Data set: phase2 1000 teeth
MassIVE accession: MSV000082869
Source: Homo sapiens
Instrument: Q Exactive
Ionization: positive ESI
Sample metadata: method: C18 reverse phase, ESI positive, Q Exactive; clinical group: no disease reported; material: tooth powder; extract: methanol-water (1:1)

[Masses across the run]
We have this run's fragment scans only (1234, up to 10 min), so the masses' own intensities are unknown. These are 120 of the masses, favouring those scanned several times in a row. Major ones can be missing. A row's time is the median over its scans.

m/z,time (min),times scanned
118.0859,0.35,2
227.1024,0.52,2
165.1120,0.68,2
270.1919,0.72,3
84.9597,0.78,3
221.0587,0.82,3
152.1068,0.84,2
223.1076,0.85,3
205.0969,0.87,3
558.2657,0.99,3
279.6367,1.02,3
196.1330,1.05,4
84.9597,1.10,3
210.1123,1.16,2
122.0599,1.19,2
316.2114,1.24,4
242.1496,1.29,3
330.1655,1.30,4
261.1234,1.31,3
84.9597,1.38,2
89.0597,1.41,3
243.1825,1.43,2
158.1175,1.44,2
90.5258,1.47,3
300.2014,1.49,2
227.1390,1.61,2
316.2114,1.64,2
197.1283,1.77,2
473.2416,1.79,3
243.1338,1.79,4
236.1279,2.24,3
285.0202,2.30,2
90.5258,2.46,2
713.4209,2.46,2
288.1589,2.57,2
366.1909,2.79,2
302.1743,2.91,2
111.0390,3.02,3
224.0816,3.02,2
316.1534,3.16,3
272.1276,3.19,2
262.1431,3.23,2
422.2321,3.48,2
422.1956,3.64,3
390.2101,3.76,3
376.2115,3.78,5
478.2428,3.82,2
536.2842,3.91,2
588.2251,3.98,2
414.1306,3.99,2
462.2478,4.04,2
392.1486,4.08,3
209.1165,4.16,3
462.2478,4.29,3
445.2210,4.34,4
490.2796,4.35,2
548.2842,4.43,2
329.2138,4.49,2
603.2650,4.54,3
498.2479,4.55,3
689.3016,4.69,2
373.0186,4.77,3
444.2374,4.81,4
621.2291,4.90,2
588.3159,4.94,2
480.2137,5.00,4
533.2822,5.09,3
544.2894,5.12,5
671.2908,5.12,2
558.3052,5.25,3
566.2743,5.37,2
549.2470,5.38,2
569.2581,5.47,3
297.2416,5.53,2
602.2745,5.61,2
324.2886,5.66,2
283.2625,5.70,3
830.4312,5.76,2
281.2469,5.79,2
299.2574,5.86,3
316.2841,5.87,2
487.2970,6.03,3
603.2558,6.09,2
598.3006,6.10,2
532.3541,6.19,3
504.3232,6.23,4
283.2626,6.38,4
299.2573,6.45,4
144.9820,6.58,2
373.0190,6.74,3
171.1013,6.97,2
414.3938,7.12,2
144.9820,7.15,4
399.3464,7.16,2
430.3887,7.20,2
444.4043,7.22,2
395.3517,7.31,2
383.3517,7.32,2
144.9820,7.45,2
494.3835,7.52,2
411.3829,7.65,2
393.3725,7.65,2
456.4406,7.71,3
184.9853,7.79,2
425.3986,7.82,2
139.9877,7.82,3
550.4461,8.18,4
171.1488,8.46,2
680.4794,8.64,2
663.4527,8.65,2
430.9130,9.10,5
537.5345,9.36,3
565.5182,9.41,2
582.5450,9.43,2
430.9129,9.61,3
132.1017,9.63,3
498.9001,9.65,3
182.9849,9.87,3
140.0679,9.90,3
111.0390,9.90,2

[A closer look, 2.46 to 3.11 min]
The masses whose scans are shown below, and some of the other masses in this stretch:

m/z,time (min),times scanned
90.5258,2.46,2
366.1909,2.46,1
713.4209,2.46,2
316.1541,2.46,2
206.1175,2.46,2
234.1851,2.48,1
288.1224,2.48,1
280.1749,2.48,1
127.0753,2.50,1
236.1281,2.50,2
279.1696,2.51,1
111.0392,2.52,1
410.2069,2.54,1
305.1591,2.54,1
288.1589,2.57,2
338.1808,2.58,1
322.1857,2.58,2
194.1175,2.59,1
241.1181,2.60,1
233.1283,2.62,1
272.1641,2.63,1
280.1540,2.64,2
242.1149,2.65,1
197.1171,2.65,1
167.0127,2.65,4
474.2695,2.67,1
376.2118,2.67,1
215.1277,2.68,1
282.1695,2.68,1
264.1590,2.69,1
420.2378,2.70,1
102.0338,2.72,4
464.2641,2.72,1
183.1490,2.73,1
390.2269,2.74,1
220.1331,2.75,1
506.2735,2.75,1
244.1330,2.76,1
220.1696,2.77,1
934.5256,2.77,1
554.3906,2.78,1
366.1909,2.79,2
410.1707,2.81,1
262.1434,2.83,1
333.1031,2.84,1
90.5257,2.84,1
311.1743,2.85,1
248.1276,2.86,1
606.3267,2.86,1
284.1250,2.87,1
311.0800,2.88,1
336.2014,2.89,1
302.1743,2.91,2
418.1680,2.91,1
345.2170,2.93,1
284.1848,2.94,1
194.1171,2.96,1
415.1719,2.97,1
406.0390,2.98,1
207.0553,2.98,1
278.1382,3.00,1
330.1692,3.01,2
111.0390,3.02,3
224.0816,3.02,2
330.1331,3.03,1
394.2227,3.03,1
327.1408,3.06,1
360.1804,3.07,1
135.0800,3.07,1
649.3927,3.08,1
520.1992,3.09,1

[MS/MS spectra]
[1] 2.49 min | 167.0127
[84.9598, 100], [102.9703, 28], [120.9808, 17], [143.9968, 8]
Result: Likely inorganic or metal-containing ion.

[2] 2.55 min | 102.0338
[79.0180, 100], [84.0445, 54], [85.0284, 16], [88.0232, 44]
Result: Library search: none. No formula scored well.

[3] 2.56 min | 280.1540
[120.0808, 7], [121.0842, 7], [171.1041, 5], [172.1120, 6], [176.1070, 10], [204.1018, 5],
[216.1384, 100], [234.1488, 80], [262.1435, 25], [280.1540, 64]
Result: Ion formula C15H22NO4+; adduct and structure open.
Annotated peaks:
m/z 120.0808 C8H10N+
m/z 172.1120 C12H14N+
m/z 176.1070 C11H14NO+
m/z 204.1018 C12H14NO2+
m/z 216.1384 C14H18NO+
m/z 234.1488 C14H20NO2+
m/z 262.1435 C15H20NO3+
m/z 280.1540 C15H22NO4+ (precursor)

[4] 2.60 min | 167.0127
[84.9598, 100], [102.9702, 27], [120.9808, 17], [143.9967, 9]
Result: Likely inorganic or metal-containing ion.

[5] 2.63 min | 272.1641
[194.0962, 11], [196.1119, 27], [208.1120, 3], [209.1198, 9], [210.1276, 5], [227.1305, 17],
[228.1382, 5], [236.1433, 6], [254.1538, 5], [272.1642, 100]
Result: Ion C17H22NO2+, likely [M+H]+ of C17H21NO2; structure open.
Annotated peaks:
m/z 194.0962 C14H12N+
m/z 196.1119 C14H14N+
m/z 208.1120 C15H14N+
m/z 209.1198 C15H15N+•
m/z 210.1276 C15H16N+
m/z 227.1305 C15H17NO+•
m/z 228.1382 C15H18NO+
m/z 236.1433 C17H18N+
m/z 254.1538 C17H20NO+
m/z 272.1642 C17H22NO2+ (precursor)

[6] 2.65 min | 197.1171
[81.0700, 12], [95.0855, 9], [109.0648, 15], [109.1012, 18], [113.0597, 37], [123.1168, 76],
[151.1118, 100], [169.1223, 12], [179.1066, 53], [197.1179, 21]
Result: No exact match. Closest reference: Terrein, CCCC1CC(=O)C(=O)C1=O ([M+H]+ 155.0703), shifted by +42.0470 (+C3H6). 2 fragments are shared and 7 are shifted. That gives C11H16O3 ([M+H]+). The scaffold is a hypothesis.
Annotated peaks:
m/z 81.0700 C6H9+
m/z 109.0648 C7H9O+
m/z 123.1168 C9H15+
m/z 151.1118 C10H15O+
m/z 169.1223 C10H17O2+
m/z 179.1066 C11H15O2+
m/z 197.1179 C11H17O3+ (precursor)

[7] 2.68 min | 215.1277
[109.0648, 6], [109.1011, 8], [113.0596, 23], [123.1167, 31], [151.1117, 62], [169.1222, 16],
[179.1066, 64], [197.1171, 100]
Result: Ion C11H19O4+, likely [M+H]+ of C11H18O4; structure open.
Annotated peaks:
m/z 109.0648 C7H9O+
m/z 109.1011 C8H13+
m/z 113.0596 C6H9O2+
m/z 123.1167 C9H15+
m/z 151.1117 C10H15O+
m/z 169.1222 C10H17O2+
m/z 179.1066 C11H15O2+
m/z 197.1171 C11H17O3+

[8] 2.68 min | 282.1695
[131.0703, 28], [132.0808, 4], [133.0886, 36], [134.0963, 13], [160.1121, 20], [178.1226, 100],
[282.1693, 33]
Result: Ion formula C15H24NO4+; adduct and structure open.
Annotated peaks:
m/z 131.0703 C6H11O3+
m/z 132.0808 C9H10N+
m/z 134.0963 C9H12N+
m/z 160.1121 C11H14N+
m/z 178.1226 C11H16NO+
m/z 282.1693 C15H24NO4+ (precursor)

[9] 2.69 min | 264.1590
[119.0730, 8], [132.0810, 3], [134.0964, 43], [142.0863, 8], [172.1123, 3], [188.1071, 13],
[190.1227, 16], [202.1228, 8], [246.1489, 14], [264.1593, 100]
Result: Ion formula C15H22NO3+; adduct and structure open.
Annotated peaks:
m/z 119.0730 C8H9N+•
m/z 132.0810 C9H10N+
m/z 134.0964 C9H12N+
m/z 142.0863 C7H12NO2+
m/z 172.1123 C12H14N+
m/z 188.1071 C12H14NO+
m/z 190.1227 C12H16NO+
m/z 202.1228 C13H16NO+
m/z 246.1489 C15H20NO2+
m/z 264.1593 C15H22NO3+ (precursor)

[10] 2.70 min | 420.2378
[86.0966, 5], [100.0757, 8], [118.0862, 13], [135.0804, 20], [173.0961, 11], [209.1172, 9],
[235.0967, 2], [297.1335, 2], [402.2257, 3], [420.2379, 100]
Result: Ion C23H34NO6+, likely [M+H]+ of C23H33NO6; structure open. Likely class: Benzene and substituted derivatives.
Candidates for C23H33NO6 [M+H]+, with the chance of each:
CC(C)(c1ccc(OCC(O)CO)cc1)c1ccc(OCC(O)CNCCO)cc1 (in silico) (0.11)
other (0.89)
Annotated peaks:
m/z 86.0966 C5H12N+
m/z 100.0757 C5H10NO+
m/z 118.0862 C5H12NO2+
m/z 135.0804 C9H11O+
m/z 173.0961 C12H13O+
m/z 209.1172 C12H17O3+
m/z 235.0967 C13H15O4+
m/z 297.1335 C15H21O6+
m/z 402.2257 C23H32NO5+
m/z 420.2379 C23H34NO6+ (precursor)

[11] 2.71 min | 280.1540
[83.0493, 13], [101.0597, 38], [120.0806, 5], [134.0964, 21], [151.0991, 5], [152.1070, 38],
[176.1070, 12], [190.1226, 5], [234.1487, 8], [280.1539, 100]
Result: Ion formula C15H22NO4+; adduct and structure open.
Annotated peaks:
m/z 83.0493 C5H7O+
m/z 101.0597 C5H9O2+
m/z 120.0806 C8H10N+
m/z 134.0964 C9H12N+
m/z 151.0991 C9H13NO+•
m/z 152.1070 C9H14NO+
m/z 176.1070 C11H14NO+
m/z 190.1226 C12H16NO+
m/z 234.1487 C14H20NO2+
m/z 280.1539 C15H22NO4+ (precursor)

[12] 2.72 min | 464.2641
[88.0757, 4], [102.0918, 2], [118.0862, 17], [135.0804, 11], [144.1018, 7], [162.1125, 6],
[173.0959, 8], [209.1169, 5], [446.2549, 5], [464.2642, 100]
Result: Ion C25H38NO7+, likely [M+H]+ of C25H37NO7; structure open. Likely class: Benzene and substituted derivatives.
Candidates for C25H37NO7 [M+H]+, with the chance of each:
CC(C)(c1ccc(OCC(O)CO)cc1)c1ccc(OCC(O)CN(CCO)CCO)cc1 (in silico) (0.13)
other (0.87)
Annotated peaks:
m/z 88.0757 C4H10NO+
m/z 102.0918 C5H12NO+
m/z 118.0862 C5H12NO2+
m/z 135.0804 C9H11O+
m/z 144.1018 C7H14NO2+
m/z 162.1125 C7H16NO3+
m/z 173.0959 C12H13O+
m/z 209.1169 C12H17O3+
m/z 446.2549 C25H36NO6+
m/z 464.2642 C25H38NO7+ (precursor)

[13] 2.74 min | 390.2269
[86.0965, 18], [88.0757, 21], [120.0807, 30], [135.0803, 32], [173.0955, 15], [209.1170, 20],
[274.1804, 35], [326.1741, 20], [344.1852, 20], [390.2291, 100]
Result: Tentative composition C22H32NO5+.
Annotated peaks:
m/z 86.0965 C5H12N+
m/z 88.0757 C4H10NO+
m/z 120.0807 C8H10N+
m/z 135.0803 C9H11O+
m/z 173.0955 C12H13O+
m/z 209.1170 C12H17O3+
m/z 274.1804 C17H24NO2+
m/z 326.1741 C20H24NO3+
m/z 344.1852 C20H26NO4+
m/z 390.2291 C22H32NO5+ (precursor)

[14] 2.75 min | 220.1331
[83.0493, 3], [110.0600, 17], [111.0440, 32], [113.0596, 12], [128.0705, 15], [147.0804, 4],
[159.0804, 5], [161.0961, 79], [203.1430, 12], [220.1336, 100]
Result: Ion C13H18NO2+, likely [M+H]+ of C13H17NO2; structure open.
Annotated peaks:
m/z 83.0493 C5H7O+
m/z 110.0600 C6H8NO+
m/z 111.0440 C6H7O2+
m/z 113.0596 C6H9O2+
m/z 128.0705 C6H10NO2+
m/z 147.0804 C10H11O+
m/z 159.0804 C11H11O+
m/z 161.0961 C11H13O+
m/z 220.1336 C13H18NO2+ (precursor)

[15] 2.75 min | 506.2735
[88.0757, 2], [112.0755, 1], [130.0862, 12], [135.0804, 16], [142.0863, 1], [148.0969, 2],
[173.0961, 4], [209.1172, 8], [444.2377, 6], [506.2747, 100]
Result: Tentative composition C27H40NO8+.
Annotated peaks:
m/z 88.0757 C4H10NO+
m/z 112.0755 C6H10NO+
m/z 130.0862 C6H12NO2+
m/z 135.0804 C9H11O+
m/z 142.0863 C7H12NO2+
m/z 148.0969 C6H14NO3+
m/z 173.0961 C12H13O+
m/z 209.1172 C12H17O3+
m/z 444.2377 C25H34NO6+
m/z 506.2747 C27H40NO8+ (precursor)

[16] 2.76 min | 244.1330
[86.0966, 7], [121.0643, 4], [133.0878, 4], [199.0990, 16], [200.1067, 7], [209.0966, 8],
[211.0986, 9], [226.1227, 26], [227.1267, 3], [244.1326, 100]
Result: Ion C15H18NO2+, likely [M+H]+ of C15H17NO2; structure open.
Annotated peaks:
m/z 86.0966 C5H12N+
m/z 121.0643 C8H9O+
m/z 199.0990 C13H13NO+•
m/z 200.1067 C13H14NO+
m/z 209.0966 C15H13O+
m/z 211.0986 C14H13NO+•
m/z 226.1227 C15H16NO+
m/z 244.1326 C15H18NO2+ (precursor)

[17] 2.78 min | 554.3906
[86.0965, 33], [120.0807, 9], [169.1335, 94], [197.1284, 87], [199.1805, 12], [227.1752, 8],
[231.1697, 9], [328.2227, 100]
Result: Ion C28H52N5O6+, likely [M+H]+ of C28H51N5O6; structure open. Likely class: Polypeptides.
Annotated peaks:
m/z 86.0965 C5H12N+
m/z 120.0807 C8H10N+
m/z 169.1335 C9H17N2O+
m/z 197.1284 C10H17N2O2+
m/z 199.1805 C11H23N2O+
m/z 227.1752 C12H23N2O2+
m/z 231.1697 C11H23N2O3+
m/z 328.2227 C16H30N3O4+

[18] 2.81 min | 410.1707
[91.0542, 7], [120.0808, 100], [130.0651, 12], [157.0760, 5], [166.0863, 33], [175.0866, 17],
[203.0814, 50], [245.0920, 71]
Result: Ion C22H24N3O5+, likely [M+H]+ of C22H23N3O5; structure open. Likely class: Carboxylic acids and derivatives.
Candidates for C22H23N3O5 [M+H]+, with the chance of each:
O=C(CC1NC(=O)C(Cc2ccccc2)NC1=O)NC(Cc1ccccc1)C(=O)O (in silico) (0.17)
other (0.83)
Annotated peaks:
m/z 91.0542 C7H7+
m/z 120.0808 C8H10N+
m/z 130.0651 C9H8N+
m/z 157.0760 C10H9N2+
m/z 166.0863 C9H12NO2+
m/z 175.0866 C10H11N2O+
m/z 203.0814 C11H11N2O2+
m/z 245.0920 C13H13N2O3+

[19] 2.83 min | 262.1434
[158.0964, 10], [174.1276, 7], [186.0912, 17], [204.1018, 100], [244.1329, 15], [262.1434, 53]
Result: Ion C15H20NO3+, likely [M+H]+ of C15H19NO3; structure open.
Annotated peaks:
m/z 158.0964 C11H12N+
m/z 174.1276 C12H16N+
m/z 186.0912 C12H12NO+
m/z 204.1018 C12H14NO2+
m/z 244.1329 C15H18NO2+
m/z 262.1434 C15H20NO3+ (precursor)

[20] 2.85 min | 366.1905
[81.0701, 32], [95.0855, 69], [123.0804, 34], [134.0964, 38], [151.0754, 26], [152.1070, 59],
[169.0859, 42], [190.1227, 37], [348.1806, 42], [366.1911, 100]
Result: Ion C19H28NO6+, likely [M+H]+ of C19H27NO6; structure open.
Annotated peaks:
m/z 81.0701 C6H9+
m/z 95.0855 C7H11+
m/z 123.0804 C8H11O+
m/z 134.0964 C9H12N+
m/z 151.0754 C9H11O2+
m/z 152.1070 C9H14NO+
m/z 169.0859 C9H13O3+
m/z 190.1227 C12H16NO+
m/z 348.1806 C19H26NO5+
m/z 366.1911 C19H28NO6+ (precursor)

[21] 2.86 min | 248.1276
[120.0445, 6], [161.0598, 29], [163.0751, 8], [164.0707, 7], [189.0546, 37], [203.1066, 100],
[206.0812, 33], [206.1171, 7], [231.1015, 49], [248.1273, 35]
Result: Ion formula C14H18NO3+; adduct and structure open.
Annotated peaks:
m/z 120.0445 C7H6NO+
m/z 161.0598 C10H9O2+
m/z 163.0751 C10H11O2+
m/z 164.0707 C9H10NO2+
m/z 189.0546 C11H9O3+
m/z 203.1066 C13H15O2+
m/z 206.0812 C11H12NO3+
m/z 206.1171 C12H16NO2+
m/z 231.1015 C14H15O3+
m/z 248.1273 C14H18NO3+ (precursor)

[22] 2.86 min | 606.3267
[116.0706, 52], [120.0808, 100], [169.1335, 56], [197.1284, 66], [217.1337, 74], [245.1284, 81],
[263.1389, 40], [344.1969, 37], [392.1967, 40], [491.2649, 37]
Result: Ion C33H44N5O6+, likely [M+H]+ of C33H43N5O6; structure open. Likely class: Polypeptides.
Candidates for C33H43N5O6 [M+H]+, with the chance of each:
CC(C)C(N)C(=O)N1CCCC1C(=O)NC(Cc1ccccc1)C(=O)NC(Cc1ccccc1)C(=O)N1CCCC1C(=O)O (in silico) (0.22)
other (0.78)
Annotated peaks:
m/z 116.0706 C5H10NO2+
m/z 120.0808 C8H10N+
m/z 169.1335 C9H17N2O+
m/z 197.1284 C10H17N2O2+
m/z 217.1337 C13H17N2O+
m/z 245.1284 C14H17N2O2+
m/z 263.1389 C14H19N2O3+
m/z 344.1969 C19H26N3O3+
m/z 392.1967 C23H26N3O3+
m/z 491.2649 C28H35N4O4+

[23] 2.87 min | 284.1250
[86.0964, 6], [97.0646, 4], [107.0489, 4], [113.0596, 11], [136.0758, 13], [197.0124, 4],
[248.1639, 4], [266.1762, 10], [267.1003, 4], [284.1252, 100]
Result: Comes out with scan 19, and the two masses fit one molecule, C15H19NO3, as [M+H]+ there and [M+Na]+ here. So this ion is probably C15H19NNaO3+.
Annotated peaks:
m/z 86.0964 C5H12N+
m/z 97.0646 C6H9O+
m/z 107.0489 C7H7O+
m/z 113.0596 C6H9O2+
m/z 136.0758 C8H10NO+
m/z 284.1252 C15H19NNaO3+ (precursor)

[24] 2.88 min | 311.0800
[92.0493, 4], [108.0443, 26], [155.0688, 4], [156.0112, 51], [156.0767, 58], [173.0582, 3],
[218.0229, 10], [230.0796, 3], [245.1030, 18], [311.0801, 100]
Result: C12H14N4O4S, seen as [M+H]+. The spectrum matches Sulfadimethoxine, n1c(NS(=O)(=O)c2ccc(N)cc2)cc(OC)nc1OC (MSI level 2). Compound class: Benzene and substituted derivatives.
Annotated peaks:
m/z 92.0493 C6H6N+
m/z 108.0443 C6H6NO+
m/z 156.0112 C6H6NO2S+
m/z 156.0767 C6H10N3O2+
m/z 218.0229 C6H8N3O4S+
m/z 245.1030 C12H13N4O2+
m/z 311.0801 C12H15N4O4S+ (precursor)

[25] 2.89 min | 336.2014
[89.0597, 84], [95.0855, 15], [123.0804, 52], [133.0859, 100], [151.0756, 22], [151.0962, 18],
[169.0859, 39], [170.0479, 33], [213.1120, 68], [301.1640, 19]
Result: Ion C15H30NO7+, likely [M+NH4]+ of C15H26O7; structure open.
Annotated peaks:
m/z 89.0597 C4H9O2+
m/z 95.0855 C7H11+
m/z 123.0804 C8H11O+
m/z 133.0859 C6H13O3+
m/z 151.0756 C9H11O2+
m/z 151.0962 C6H15O4+
m/z 169.0859 C9H13O3+
m/z 301.1640 C15H25O6+

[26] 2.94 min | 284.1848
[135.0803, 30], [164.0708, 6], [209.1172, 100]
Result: Tentative composition C15H26NO4+.
Annotated peaks:
m/z 135.0803 C9H11O+
m/z 209.1172 C12H17O3+

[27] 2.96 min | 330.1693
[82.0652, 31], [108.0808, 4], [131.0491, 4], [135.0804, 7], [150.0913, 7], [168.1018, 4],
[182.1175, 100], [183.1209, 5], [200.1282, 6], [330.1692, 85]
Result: Ion C19H24NO4+, likely [M+H]+ of C19H23NO4; structure open. Likely class: Cinnamic acids and derivatives.
Candidates for C19H23NO4 [M+H]+, with the chance of each:
Methylecgonine cinnamate, COC(=O)C1C(OC(=O)C=Cc2ccccc2)CC2CCC1N2C (0.49)
other (0.51)
Annotated peaks:
m/z 82.0652 C5H8N+
m/z 108.0808 C7H10N+
m/z 131.0491 C9H7O+
m/z 135.0804 C9H11O+
m/z 150.0913 C9H12NO+
m/z 168.1018 C9H14NO2+
m/z 182.1175 C10H16NO2+
m/z 200.1282 C10H18NO3+
m/z 330.1692 C19H24NO4+ (precursor)

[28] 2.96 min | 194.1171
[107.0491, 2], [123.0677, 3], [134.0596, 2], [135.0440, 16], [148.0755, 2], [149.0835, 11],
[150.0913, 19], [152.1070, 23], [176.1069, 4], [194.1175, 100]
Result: Ion formula C11H16NO2+; adduct and structure open.
Annotated peaks:
m/z 107.0491 C7H7O+
m/z 123.0677 C7H9NO+•
m/z 134.0596 C8H8NO+
m/z 135.0440 C8H7O2+
m/z 148.0755 C9H10NO+
m/z 149.0835 C9H11NO+•
m/z 150.0913 C9H12NO+
m/z 152.1070 C9H14NO+
m/z 176.1069 C11H14NO+
m/z 194.1175 C11H16NO2+ (precursor)

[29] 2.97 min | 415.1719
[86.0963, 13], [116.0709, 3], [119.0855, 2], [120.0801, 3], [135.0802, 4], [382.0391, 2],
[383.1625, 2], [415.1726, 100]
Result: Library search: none. Tentative formulas, best first: C18H27N2O9+, score 0.10. Small ions: 135.0802 C9H11O+, 120.0801 C8H10N+, 119.0855 C9H11+, 116.0709 C5H10NO2+, 86.0963 C5H12N+. Often a marker: 120.0801 (phenylalanine immonium), 86.0963 (leucine or isoleucine immonium); isomers are possible.

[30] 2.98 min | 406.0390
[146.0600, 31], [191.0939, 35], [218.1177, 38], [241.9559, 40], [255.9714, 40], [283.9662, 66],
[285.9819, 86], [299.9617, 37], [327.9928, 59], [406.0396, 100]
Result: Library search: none. Tentative formulas, best first: C17H17BrN3O4+, score 0.64. If right, neutral C17H16BrN3O4, [M+H]+. Assuming C17H17BrN3O4+: fragment formulas: 327.9928 C11H11BrN3O4+, 299.9617 C9H7BrN3O4+, 285.9819 C9H9BrN3O3+, 283.9662 C9H7BrN3O3+, 255.9714 C8H7BrN3O2+, 241.9559 C7H5BrN3O2+, 218.1177 C13H16NO2+, 146.0600 C9H8NO+. Neutral losses: C6H6 to 327.9928.

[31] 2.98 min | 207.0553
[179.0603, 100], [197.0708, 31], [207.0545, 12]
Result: phenazine-1-carboxylic acid, O=C(O)c1cccc2nc3ccccc3nc12; C13H8N2O2, [M+H-H2O]+. No standard was run.
Candidates for C13H8N2O2 [M+H-H2O]+, with the chance of each:
phenazine-1-carboxylic acid, O=C(O)c1cccc2nc3ccccc3nc12 (0.94)
other (0.06)
Annotated peaks:
m/z 179.0603 C12H7N2+
m/z 207.0545 C13H7N2O+ (precursor)

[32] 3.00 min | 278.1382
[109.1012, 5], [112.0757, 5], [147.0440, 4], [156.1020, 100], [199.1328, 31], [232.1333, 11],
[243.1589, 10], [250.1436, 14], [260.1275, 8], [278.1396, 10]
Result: Ion C15H20NO4+, likely [M+H]+ of C15H19NO4; structure open.
Annotated peaks:
m/z 109.1012 C8H13+
m/z 112.0757 C6H10NO+
m/z 147.0440 C9H7O2+
m/z 156.1020 C8H14NO2+
m/z 232.1333 C14H18NO2+
m/z 250.1436 C14H20NO3+
m/z 260.1275 C15H18NO3+
m/z 278.1396 C15H20NO4+ (precursor)

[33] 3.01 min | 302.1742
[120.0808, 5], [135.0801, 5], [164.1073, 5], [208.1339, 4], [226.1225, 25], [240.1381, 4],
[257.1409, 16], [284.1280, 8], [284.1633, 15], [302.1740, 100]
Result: Ion C18H24NO3+, likely [M+H]+ of C18H23NO3; structure open.
Annotated peaks:
m/z 120.0808 C8H10N+
m/z 135.0801 C9H11O+
m/z 164.1073 C10H14NO+
m/z 208.1339 C12H18NO2+
m/z 226.1225 C15H16NO+
m/z 240.1381 C16H18NO+
m/z 257.1409 C16H19NO2+•
m/z 284.1633 C18H22NO2+
m/z 302.1740 C18H24NO3+ (precursor)

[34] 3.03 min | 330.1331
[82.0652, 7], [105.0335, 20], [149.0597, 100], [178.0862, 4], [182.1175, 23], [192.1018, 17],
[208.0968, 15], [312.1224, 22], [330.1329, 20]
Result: Ion C18H20NO5+, likely [M+H]+ of C18H19NO5; structure open. Likely class: Benzene and substituted derivatives.
Annotated peaks:
m/z 82.0652 C5H8N+
m/z 105.0335 C7H5O+
m/z 149.0597 C9H9O2+
m/z 178.0862 C10H12NO2+
m/z 182.1175 C10H16NO2+
m/z 192.1018 C11H14NO2+
m/z 208.0968 C11H14NO3+
m/z 312.1224 C18H18NO4+
m/z 330.1329 C18H20NO5+ (precursor)

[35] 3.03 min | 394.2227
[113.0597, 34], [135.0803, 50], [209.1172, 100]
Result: Bisphenol A bis(2,3-dihydroxypropyl) ether, CC(C)(c1ccc(OCC(O)CO)cc1)c1ccc(OCC(O)CO)cc1; C21H28O6, [M+NH4]+. No standard was run. Likely class: Benzene and substituted derivatives.
Candidates for C21H28O6 [M+NH4]+, with the chance of each:
Bisphenol A bis(2,3-dihydroxypropyl) ether, CC(C)(c1ccc(OCC(O)CO)cc1)c1ccc(OCC(O)CO)cc1 (0.91)
other (0.09)
Annotated peaks:
m/z 113.0597 C6H9O2+
m/z 135.0803 C9H11O+
m/z 209.1172 C12H17O3+

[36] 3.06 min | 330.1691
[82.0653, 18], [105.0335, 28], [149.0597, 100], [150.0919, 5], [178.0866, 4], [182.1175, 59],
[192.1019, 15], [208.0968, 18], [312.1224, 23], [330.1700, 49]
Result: Ion C19H24NO4+, likely [M+H]+ of C19H23NO4; structure open.
Candidates for C19H23NO4 [M+H]+, with the chance of each:
Methylecgonine cinnamate, COC(=O)C1C(OC(=O)C=Cc2ccccc2)CC2CCC1N2C (0.44)
other (0.56)
Annotated peaks:
m/z 82.0653 C5H8N+
m/z 105.0335 C7H5O+
m/z 149.0597 C9H9O2+
m/z 150.0919 C9H12NO+
m/z 178.0866 C10H12NO2+
m/z 182.1175 C10H16NO2+
m/z 192.1019 C11H14NO2+
m/z 208.0968 C11H14NO3+
m/z 330.1700 C19H24NO4+ (precursor)

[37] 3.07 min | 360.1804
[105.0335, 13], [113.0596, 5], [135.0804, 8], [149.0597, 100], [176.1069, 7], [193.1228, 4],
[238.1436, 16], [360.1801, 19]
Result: Ion formula C20H26NO5+; adduct and structure open. Likely class: Benzene and substituted derivatives.
Annotated peaks:
m/z 105.0335 C7H5O+
m/z 113.0596 C6H9O2+
m/z 135.0804 C9H11O+
m/z 149.0597 C9H9O2+
m/z 176.1069 C11H14NO+
m/z 193.1228 C12H17O2+
m/z 238.1436 C13H20NO3+
m/z 360.1801 C20H26NO5+ (precursor)

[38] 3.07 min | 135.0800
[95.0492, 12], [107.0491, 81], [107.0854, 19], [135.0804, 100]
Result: Ion formula C9H11O+; adduct and structure open. Likely class: Phenol ethers.
Annotated peaks:
m/z 95.0492 C6H7O+
m/z 107.0491 C7H7O+
m/z 107.0854 C8H11+
m/z 135.0804 C9H11O+ (precursor)

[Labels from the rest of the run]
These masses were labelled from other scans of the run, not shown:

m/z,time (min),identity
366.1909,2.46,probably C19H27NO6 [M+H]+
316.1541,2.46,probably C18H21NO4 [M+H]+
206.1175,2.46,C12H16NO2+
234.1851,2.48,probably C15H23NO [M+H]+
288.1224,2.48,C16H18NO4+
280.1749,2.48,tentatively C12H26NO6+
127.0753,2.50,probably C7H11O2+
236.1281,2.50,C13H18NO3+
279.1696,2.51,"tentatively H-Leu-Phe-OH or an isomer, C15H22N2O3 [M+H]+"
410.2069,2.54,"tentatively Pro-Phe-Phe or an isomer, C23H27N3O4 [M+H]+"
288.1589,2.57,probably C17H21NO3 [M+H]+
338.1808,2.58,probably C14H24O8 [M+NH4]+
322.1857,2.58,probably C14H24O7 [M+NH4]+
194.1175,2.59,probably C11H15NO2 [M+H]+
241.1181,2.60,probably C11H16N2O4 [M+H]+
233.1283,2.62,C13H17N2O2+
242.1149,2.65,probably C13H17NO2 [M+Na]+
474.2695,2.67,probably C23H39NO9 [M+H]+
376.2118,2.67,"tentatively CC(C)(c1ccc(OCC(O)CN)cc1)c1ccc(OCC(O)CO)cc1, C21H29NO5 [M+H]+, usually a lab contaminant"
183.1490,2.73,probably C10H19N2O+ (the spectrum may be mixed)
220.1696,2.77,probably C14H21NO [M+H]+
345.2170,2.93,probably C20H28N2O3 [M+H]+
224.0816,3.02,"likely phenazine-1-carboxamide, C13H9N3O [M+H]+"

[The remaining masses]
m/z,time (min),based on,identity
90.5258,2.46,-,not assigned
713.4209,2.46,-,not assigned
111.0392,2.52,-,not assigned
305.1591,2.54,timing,probably [M+H]+ of the molecule that gives 322.1857 (C14H24O7)
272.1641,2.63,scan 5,probably C17H21NO2 [M+H]+
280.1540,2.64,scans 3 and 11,C15H22NO4+
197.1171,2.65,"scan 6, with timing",probably [M+H-H2O]+ of the molecule that gives 215.1277 (C11H18O4)
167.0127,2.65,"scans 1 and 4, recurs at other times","probably an inorganic or metal-containing ion (perhaps background, or a peak's tail)"
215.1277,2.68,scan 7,probably C11H18O4 [M+H]+
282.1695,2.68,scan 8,C15H24NO4+
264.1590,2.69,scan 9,C15H22NO3+
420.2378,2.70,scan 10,probably C23H33NO6 [M+H]+
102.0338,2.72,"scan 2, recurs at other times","not assigned (perhaps background, or a peak's tail)"
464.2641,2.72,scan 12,probably C25H37NO7 [M+H]+
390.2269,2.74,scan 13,tentatively C22H32NO5+
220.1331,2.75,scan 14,probably C13H17NO2 [M+H]+
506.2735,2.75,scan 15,tentatively C27H40NO8+
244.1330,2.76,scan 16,probably C15H17NO2 [M+H]+
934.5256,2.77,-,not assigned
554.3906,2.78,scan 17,probably C28H51N5O6 [M+H]+
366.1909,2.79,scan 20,probably C19H27NO6 [M+H]+
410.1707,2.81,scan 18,probably C22H23N3O5 [M+H]+
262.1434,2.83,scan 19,probably C15H19NO3 [M+H]+
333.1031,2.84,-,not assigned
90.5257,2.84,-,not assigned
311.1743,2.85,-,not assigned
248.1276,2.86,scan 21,C14H18NO3+
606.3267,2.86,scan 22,probably C33H43N5O6 [M+H]+
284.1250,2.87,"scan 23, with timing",probably [M+Na]+ of the molecule that gives 262.1434 (C15H19NO3)
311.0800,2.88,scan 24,"putatively Sulfadimethoxine, C12H14N4O4S [M+H]+, often an added standard"
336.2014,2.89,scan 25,probably C15H26O7 [M+NH4]+
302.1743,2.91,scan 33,probably C18H23NO3 [M+H]+
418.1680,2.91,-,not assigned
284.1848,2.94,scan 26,tentatively C15H26NO4+
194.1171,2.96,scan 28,C11H16NO2+
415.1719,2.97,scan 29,not assigned
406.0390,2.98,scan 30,not assigned
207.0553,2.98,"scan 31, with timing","phenazine-1-carboxylic acid, C13H8N2O2 [M+H-H2O]+, though it may just be [M+H-NH3]+ of the molecule that gives 224.0816 (likely phenazine-1-carboxamide)"
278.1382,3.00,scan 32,probably C15H19NO4 [M+H]+
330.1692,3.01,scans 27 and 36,probably C19H23NO4 [M+H]+
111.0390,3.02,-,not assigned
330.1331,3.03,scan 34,probably C18H19NO5 [M+H]+
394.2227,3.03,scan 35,"Bisphenol A bis(2,3-dihydroxypropyl) ether, C21H28O6 [M+NH4]+, usually a lab contaminant"
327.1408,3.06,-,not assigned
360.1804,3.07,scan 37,C20H26NO5+
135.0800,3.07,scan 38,C9H11O+
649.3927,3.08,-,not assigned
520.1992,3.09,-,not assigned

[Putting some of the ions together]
- At 2.58 min, 2 masses probably come from one molecule, C14H24O7: 322.1857 [M+NH4]+ and 305.1591 [M+H]+.
- At 2.68 min, 2 masses probably come from one molecule, C11H18O4: 215.1277 [M+H]+ and 197.1171 [M+H-H2O]+.
- At 2.83 min, 2 masses probably come from one molecule, C15H19NO3: 262.1434 [M+H]+ and 284.1250 [M+Na]+.